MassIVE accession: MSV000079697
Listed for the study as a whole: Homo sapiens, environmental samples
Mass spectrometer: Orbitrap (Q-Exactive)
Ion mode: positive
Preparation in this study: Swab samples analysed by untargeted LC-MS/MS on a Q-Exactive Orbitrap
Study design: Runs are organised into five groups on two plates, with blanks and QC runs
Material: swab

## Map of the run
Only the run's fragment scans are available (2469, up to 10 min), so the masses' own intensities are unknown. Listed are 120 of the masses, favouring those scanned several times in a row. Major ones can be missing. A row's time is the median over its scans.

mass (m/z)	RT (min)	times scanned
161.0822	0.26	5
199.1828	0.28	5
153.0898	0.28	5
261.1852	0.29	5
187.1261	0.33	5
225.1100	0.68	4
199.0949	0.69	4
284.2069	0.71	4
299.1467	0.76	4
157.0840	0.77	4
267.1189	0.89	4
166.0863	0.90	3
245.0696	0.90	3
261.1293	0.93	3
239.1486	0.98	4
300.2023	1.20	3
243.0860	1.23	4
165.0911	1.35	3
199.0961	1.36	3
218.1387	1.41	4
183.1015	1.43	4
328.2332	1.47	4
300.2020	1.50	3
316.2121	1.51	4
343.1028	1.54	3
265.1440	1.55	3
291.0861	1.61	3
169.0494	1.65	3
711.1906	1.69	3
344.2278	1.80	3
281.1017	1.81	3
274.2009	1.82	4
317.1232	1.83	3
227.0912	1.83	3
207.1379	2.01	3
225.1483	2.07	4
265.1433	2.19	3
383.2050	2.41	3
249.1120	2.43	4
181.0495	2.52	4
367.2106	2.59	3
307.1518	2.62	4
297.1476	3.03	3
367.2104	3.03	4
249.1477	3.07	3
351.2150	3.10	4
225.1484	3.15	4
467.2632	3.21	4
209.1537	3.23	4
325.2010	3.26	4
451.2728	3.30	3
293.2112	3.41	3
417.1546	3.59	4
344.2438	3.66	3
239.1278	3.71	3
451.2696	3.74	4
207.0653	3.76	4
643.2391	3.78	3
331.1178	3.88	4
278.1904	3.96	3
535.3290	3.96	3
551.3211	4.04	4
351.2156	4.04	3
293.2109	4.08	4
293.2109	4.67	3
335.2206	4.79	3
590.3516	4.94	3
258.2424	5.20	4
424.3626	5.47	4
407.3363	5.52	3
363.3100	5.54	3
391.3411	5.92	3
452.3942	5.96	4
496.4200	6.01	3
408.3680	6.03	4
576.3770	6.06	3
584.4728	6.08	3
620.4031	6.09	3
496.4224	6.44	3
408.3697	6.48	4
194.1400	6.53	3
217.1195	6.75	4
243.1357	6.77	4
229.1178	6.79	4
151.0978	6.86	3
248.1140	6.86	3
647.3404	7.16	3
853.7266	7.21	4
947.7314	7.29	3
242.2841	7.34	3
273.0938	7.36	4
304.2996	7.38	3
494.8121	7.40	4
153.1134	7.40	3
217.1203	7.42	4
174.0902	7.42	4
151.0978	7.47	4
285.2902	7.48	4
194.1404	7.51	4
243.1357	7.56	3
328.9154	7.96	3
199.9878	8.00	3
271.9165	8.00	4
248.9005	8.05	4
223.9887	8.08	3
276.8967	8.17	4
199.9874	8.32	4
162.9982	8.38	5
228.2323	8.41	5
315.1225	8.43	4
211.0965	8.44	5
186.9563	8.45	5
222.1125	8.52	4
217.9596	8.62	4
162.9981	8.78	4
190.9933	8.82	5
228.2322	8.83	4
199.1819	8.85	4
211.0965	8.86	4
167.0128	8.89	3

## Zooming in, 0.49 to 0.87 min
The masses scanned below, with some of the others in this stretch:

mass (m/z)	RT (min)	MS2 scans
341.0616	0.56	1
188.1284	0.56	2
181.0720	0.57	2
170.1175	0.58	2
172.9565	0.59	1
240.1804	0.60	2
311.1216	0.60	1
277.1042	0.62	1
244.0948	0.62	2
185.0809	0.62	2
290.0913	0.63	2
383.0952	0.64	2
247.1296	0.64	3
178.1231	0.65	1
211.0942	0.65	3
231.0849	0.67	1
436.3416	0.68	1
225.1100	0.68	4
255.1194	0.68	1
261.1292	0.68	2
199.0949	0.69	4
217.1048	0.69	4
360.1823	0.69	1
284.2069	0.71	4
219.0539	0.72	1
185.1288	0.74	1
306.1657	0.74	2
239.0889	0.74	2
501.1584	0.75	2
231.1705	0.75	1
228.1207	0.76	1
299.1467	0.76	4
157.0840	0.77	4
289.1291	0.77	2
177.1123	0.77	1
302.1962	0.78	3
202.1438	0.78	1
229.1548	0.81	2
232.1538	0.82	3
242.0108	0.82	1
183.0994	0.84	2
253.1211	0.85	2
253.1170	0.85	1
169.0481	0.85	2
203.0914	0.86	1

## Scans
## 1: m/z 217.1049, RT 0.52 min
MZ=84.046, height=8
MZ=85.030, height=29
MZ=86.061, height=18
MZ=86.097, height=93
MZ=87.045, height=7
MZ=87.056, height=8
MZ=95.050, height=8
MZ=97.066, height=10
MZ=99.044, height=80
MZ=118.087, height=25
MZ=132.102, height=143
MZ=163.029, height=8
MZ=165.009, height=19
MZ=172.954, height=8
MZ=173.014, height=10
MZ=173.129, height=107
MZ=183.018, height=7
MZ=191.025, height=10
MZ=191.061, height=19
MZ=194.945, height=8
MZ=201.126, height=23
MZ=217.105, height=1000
Small ions: 86.097 C5H12N+. Commonly read as 86.097 (leucine or isoleucine immonium), though other structures fit. No confident formula. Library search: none.

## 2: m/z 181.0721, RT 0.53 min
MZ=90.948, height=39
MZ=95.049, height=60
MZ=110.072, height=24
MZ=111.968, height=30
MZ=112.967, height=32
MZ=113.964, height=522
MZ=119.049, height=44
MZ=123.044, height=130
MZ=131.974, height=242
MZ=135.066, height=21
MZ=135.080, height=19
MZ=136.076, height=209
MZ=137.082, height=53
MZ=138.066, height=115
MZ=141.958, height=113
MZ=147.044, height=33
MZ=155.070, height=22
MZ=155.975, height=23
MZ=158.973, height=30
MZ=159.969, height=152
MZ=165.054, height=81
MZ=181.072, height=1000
Ion formula probably C7H9N4O2+.

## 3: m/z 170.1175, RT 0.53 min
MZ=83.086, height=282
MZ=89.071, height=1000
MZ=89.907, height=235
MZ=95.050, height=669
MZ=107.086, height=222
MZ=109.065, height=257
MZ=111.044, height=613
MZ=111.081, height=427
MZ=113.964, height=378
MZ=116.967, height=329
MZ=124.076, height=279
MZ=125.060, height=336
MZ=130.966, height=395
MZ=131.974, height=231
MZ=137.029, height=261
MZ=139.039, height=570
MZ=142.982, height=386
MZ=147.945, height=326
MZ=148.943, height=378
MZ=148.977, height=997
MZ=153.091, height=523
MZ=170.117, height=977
Ion formula C9H16NO2+; adduct and structure open. Possibly formed in the source. Some main peaks are unassigned, so the spectrum may be mixed.

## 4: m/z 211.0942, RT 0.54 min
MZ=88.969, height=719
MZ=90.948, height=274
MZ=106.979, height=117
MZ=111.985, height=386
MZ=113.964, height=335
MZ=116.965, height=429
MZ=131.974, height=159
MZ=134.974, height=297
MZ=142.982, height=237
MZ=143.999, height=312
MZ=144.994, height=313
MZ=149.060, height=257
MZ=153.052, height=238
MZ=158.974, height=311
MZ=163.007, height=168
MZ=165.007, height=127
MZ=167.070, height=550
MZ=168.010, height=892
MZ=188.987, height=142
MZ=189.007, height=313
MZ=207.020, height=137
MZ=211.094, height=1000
Ion formula probably C9H16NaO4+. A better scan would help confirm this. Some main peaks are unassigned, so the spectrum may be mixed.

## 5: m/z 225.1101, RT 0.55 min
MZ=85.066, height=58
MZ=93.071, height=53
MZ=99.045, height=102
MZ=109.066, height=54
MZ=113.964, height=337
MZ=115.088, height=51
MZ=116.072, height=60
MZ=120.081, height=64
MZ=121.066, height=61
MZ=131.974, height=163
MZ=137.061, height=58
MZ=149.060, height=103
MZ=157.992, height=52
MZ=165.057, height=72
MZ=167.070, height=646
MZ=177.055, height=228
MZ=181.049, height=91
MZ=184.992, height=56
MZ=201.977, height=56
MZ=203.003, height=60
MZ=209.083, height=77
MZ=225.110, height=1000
Ion formula probably C10H18NaO4+. A better scan would help confirm this.

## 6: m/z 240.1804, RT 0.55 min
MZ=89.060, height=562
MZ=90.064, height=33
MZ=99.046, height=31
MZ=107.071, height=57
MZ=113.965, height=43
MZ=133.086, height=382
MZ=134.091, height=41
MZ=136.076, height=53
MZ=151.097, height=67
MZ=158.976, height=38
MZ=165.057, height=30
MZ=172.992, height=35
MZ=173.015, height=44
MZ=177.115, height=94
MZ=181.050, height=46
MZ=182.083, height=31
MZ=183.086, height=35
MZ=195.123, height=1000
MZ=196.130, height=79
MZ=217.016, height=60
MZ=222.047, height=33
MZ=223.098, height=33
[M+NH4]+ of C10H22O5, probably 3,6,9,12-Tetraoxatetradecan-1-ol, CCOCCOCCOCCOCCO. Confidence 0.72. Likely class: Organooxygen compounds. A better scan would help confirm this.
Peaks: 89.060 = C4H9O2+; 107.071 = C4H11O3+ (piece *OCCOCCO); 151.097 = C6H15O4+ (piece *OCCOCCOCCO); 195.123 = C8H19O5+ loss of C2H7N
Possible structures for C10H22O5 [M+NH4]+ (probability): 3,6,9,12-Tetraoxatetradecan-1-ol, CCOCCOCCOCCOCCO, p=0.72; other, p=0.28

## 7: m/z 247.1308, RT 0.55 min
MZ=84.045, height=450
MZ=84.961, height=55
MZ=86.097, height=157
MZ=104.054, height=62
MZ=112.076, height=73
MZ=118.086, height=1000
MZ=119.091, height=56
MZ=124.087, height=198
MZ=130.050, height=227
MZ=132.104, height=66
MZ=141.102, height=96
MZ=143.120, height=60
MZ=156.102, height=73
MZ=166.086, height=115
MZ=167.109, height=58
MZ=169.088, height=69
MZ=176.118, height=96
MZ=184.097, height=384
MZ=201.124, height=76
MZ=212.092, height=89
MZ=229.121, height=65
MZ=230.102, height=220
Small ions: 156.102 C8H14NO2+, 141.102 C7H13N2O+, 130.050 C5H8NO3+, 124.087 C6H10N3+, 118.086 C5H12NO2+, 112.076 C6H10NO+, 86.097 C5H12N+, 84.045 C4H6NO+. Commonly read as 86.097 (leucine or isoleucine immonium), 84.045 (glutamate or glutamine fragment), though other structures fit. No confident formula. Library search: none.

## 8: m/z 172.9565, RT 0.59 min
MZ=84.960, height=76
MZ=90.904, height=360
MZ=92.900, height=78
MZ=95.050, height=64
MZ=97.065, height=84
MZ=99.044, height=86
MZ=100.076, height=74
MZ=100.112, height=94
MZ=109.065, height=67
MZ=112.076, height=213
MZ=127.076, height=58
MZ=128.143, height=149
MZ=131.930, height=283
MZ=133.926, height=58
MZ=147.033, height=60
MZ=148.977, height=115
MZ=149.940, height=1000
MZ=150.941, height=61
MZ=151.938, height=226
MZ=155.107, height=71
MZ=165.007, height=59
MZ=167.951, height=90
No confident formula. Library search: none.

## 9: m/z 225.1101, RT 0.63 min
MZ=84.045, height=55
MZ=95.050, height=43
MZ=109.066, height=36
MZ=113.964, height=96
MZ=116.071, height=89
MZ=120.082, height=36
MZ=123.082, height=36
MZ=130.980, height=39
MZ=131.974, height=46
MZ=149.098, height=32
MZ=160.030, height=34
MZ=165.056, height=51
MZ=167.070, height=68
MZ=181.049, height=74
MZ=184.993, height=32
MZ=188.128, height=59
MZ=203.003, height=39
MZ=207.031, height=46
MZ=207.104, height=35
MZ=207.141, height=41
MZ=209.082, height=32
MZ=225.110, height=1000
Small ions: 116.071 C5H10NO2+. No confident formula. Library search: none.

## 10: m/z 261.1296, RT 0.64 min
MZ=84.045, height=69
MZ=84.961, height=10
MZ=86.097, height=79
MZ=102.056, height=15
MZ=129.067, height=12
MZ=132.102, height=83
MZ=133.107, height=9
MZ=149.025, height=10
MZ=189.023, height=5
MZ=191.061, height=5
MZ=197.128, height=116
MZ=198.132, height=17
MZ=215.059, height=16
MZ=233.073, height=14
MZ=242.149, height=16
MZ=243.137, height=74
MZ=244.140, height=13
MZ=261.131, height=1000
No confident formula. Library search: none.

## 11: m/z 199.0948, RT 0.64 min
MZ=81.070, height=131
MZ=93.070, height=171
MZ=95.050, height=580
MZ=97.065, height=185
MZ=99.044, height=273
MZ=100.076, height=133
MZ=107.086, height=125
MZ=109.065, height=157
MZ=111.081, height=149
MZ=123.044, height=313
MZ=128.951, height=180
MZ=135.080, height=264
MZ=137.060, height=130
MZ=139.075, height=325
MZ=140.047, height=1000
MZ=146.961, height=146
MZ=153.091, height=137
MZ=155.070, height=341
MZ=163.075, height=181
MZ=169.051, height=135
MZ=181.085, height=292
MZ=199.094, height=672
Precursor loses H2O to 181.085. Small ions: 155.070 C8H11O3+, 135.080 C9H11O+, 123.044 C7H7O2+, 109.065 C7H9O+, 107.086 C8H11+. No confident formula. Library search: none.

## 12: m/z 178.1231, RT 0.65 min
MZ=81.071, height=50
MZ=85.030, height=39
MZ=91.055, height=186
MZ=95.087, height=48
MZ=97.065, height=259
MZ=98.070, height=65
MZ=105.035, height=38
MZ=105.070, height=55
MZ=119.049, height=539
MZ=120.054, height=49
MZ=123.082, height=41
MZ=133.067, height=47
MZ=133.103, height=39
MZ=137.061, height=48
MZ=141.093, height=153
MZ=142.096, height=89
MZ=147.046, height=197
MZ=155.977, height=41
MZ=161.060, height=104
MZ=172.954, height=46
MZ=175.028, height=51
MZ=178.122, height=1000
Ion formula probably C11H16NO+. Confidence 0.81.
Peaks: 81.071 = C6H9+ loss of C5H7NO; 91.055 = C7H7+ loss of C4H9NO; 97.065 = C6H9O+ loss of C5H7N; 105.070 = C8H9+ loss of C3H7NO; 119.049 = C8H7O+ loss of C3H9N; 178.122 = C11H16NO+ (precursor)

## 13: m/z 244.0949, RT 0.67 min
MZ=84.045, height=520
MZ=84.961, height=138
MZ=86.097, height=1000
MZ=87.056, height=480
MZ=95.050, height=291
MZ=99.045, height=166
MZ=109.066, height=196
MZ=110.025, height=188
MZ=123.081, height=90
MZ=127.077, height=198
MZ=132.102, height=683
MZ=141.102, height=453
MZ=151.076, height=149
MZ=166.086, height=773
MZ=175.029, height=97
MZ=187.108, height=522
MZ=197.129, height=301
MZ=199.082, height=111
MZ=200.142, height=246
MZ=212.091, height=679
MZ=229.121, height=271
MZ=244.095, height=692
Small ions: 151.076 C9H11O2+, 141.102 C7H13N2O+, 132.102 C6H14NO2+, 95.050 C6H7O+, 87.056 C3H7N2O+, 86.097 C5H12N+, 84.045 C4H6NO+. Commonly read as 86.097 (leucine or isoleucine immonium), 84.045 (glutamate or glutamine fragment), though other structures fit. No confident formula. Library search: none.

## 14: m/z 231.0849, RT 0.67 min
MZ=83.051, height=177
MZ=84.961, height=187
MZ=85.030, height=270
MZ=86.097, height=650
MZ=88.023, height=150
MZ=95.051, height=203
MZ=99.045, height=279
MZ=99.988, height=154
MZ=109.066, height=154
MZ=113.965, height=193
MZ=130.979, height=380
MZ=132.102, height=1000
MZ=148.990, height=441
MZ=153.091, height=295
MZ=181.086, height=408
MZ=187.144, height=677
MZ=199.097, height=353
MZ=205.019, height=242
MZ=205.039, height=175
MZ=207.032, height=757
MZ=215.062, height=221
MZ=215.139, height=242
Small ions: 99.045 C5H7O2+. No confident formula. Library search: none.

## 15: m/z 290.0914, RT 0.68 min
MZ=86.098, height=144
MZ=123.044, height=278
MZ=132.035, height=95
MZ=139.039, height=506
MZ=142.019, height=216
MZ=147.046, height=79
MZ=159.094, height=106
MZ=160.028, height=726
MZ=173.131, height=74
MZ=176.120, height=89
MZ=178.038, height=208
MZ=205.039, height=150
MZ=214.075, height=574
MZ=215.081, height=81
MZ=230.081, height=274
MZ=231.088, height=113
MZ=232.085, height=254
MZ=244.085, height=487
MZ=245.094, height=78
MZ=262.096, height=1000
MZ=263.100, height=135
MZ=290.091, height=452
Likely metal adduct ion. Confidence 0.57.

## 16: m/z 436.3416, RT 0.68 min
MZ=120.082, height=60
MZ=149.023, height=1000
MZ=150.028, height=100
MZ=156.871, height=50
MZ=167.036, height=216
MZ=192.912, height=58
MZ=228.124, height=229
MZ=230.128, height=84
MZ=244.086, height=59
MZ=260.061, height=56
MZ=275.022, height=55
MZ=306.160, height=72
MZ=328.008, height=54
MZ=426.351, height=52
Ion formula C26H46NO4+; adduct and structure open. A better scan would help confirm this. Confidence 0.98.
Peaks: 149.023 = C8H5O3+; 228.124 = C11H18NO4+

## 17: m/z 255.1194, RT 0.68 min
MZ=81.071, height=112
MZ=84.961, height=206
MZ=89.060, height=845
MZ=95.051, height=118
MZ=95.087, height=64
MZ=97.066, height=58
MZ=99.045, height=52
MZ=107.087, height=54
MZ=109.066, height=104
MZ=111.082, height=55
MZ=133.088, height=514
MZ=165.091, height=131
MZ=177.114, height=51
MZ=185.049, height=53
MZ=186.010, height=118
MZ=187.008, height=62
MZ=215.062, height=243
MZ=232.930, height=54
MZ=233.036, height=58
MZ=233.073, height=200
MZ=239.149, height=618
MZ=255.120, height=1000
Small ions: 89.060 C4H9O2+. Commonly read as 89.060 (polyethylene glycol unit), though other structures fit. No confident formula. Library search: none.

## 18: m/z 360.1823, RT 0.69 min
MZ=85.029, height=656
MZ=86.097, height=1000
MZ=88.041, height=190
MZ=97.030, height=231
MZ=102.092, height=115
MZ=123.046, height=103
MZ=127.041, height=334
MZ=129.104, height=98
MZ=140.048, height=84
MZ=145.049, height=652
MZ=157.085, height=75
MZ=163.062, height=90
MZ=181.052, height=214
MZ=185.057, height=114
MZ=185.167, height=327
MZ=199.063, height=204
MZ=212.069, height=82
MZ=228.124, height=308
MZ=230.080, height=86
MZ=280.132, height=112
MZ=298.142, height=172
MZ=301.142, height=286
Small ions: 86.097 C5H12N+, 85.029 C4H5O2+. Commonly read as 86.097 (leucine or isoleucine immonium), though other structures fit. No confident formula. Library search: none.

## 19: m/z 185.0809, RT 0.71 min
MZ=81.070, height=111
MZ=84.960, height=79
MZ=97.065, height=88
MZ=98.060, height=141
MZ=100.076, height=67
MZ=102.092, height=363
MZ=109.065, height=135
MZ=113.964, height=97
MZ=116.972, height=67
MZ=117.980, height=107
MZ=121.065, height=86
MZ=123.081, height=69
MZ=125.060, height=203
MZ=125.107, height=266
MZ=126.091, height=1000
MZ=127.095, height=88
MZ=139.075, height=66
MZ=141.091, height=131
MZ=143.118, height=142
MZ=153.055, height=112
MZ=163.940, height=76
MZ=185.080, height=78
Likely formula C9H12O4 ([M+H]+, ion C9H13O4+). Some main peaks are unassigned, so the spectrum may be mixed.

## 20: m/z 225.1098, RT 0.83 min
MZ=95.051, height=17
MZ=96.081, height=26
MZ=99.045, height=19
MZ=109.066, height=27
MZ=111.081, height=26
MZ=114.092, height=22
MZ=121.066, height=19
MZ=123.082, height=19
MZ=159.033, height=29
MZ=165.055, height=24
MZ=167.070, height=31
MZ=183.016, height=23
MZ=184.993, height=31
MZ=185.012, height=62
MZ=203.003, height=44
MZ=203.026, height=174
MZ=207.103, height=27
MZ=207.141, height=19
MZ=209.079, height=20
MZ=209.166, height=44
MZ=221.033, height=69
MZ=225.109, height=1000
Likely formula C10H18O4 ([M+Na]+, ion C10H18NaO4+).

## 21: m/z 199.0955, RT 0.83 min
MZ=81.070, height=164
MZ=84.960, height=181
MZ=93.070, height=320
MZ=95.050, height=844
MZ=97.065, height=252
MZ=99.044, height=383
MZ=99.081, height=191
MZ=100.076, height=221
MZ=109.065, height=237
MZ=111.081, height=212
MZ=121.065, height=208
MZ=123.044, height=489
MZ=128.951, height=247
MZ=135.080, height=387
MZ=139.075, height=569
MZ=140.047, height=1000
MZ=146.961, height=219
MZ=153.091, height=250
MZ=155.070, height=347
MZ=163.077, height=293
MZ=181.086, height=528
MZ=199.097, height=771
Ion formula probably C10H15O4+. A better scan would help confirm this. Confidence 0.84.
Peaks: 81.070 = C6H9+; 93.070 = C7H9+; 95.050 = C6H7O+; 97.065 = C6H9O+; 99.044 = C5H7O2+; 99.081 = C6H11O+; 109.065 = C7H9O+ loss of C3H6O3; 111.081 = C7H11O+ loss of C3H4O3; 121.065 = C8H9O+ loss of C2H6O3; 123.044 = C7H7O2+ loss of C3H8O2; 135.080 = C9H11O+ loss of CH2O2 + H2O; 139.075 = C8H11O2+ loss of C2H4O2; 140.047 = C7H8O3+•; 153.091 = C9H13O2+ loss of CH2O2; 155.070 = C8H11O3+ loss of C2H4O; 181.086 = C10H13O3+ loss of H2O; 199.097 = C10H15O4+ (precursor)

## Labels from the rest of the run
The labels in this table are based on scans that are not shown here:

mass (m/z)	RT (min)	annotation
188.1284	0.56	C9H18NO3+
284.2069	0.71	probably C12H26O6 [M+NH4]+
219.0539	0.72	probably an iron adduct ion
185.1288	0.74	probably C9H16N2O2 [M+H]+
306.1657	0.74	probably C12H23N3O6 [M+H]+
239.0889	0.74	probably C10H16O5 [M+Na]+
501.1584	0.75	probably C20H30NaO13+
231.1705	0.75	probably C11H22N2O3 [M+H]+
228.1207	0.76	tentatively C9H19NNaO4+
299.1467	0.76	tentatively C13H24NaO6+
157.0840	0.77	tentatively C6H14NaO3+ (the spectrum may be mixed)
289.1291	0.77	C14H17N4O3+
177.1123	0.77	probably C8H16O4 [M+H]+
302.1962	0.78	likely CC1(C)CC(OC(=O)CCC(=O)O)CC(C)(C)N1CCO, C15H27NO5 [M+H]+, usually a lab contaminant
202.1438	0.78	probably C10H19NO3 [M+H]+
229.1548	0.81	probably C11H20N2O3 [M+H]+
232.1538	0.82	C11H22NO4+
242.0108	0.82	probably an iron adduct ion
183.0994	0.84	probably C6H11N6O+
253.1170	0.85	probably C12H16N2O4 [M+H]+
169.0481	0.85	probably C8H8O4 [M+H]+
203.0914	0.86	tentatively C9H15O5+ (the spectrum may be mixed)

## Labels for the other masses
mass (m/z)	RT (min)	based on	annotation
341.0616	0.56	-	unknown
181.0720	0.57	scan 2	tentatively C7H9N4O2+
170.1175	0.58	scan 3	probably C9H16NO2+ (the spectrum may be mixed)
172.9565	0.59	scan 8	unknown
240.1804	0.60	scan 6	likely 3,6,9,12-Tetraoxatetradecan-1-ol, C10H22O5 [M+NH4]+, usually a lab contaminant
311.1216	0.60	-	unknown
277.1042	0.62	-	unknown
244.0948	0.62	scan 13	unknown
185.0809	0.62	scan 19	probably C9H12O4 [M+H]+ (the spectrum may be mixed)
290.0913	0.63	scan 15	probably a metal adduct ion
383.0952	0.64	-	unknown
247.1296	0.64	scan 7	unknown
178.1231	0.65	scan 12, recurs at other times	tentatively C11H16NO+ (perhaps background, or a peak's tail)
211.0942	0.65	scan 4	tentatively C9H16NaO4+ (the spectrum may be mixed)
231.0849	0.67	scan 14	unknown
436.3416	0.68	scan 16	probably C26H46NO4+
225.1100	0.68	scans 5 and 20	probably C10H18O4 [M+Na]+
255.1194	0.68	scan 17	unknown
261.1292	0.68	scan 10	unknown
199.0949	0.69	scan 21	tentatively C10H15O4+
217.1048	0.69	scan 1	unknown
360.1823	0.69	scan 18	unknown
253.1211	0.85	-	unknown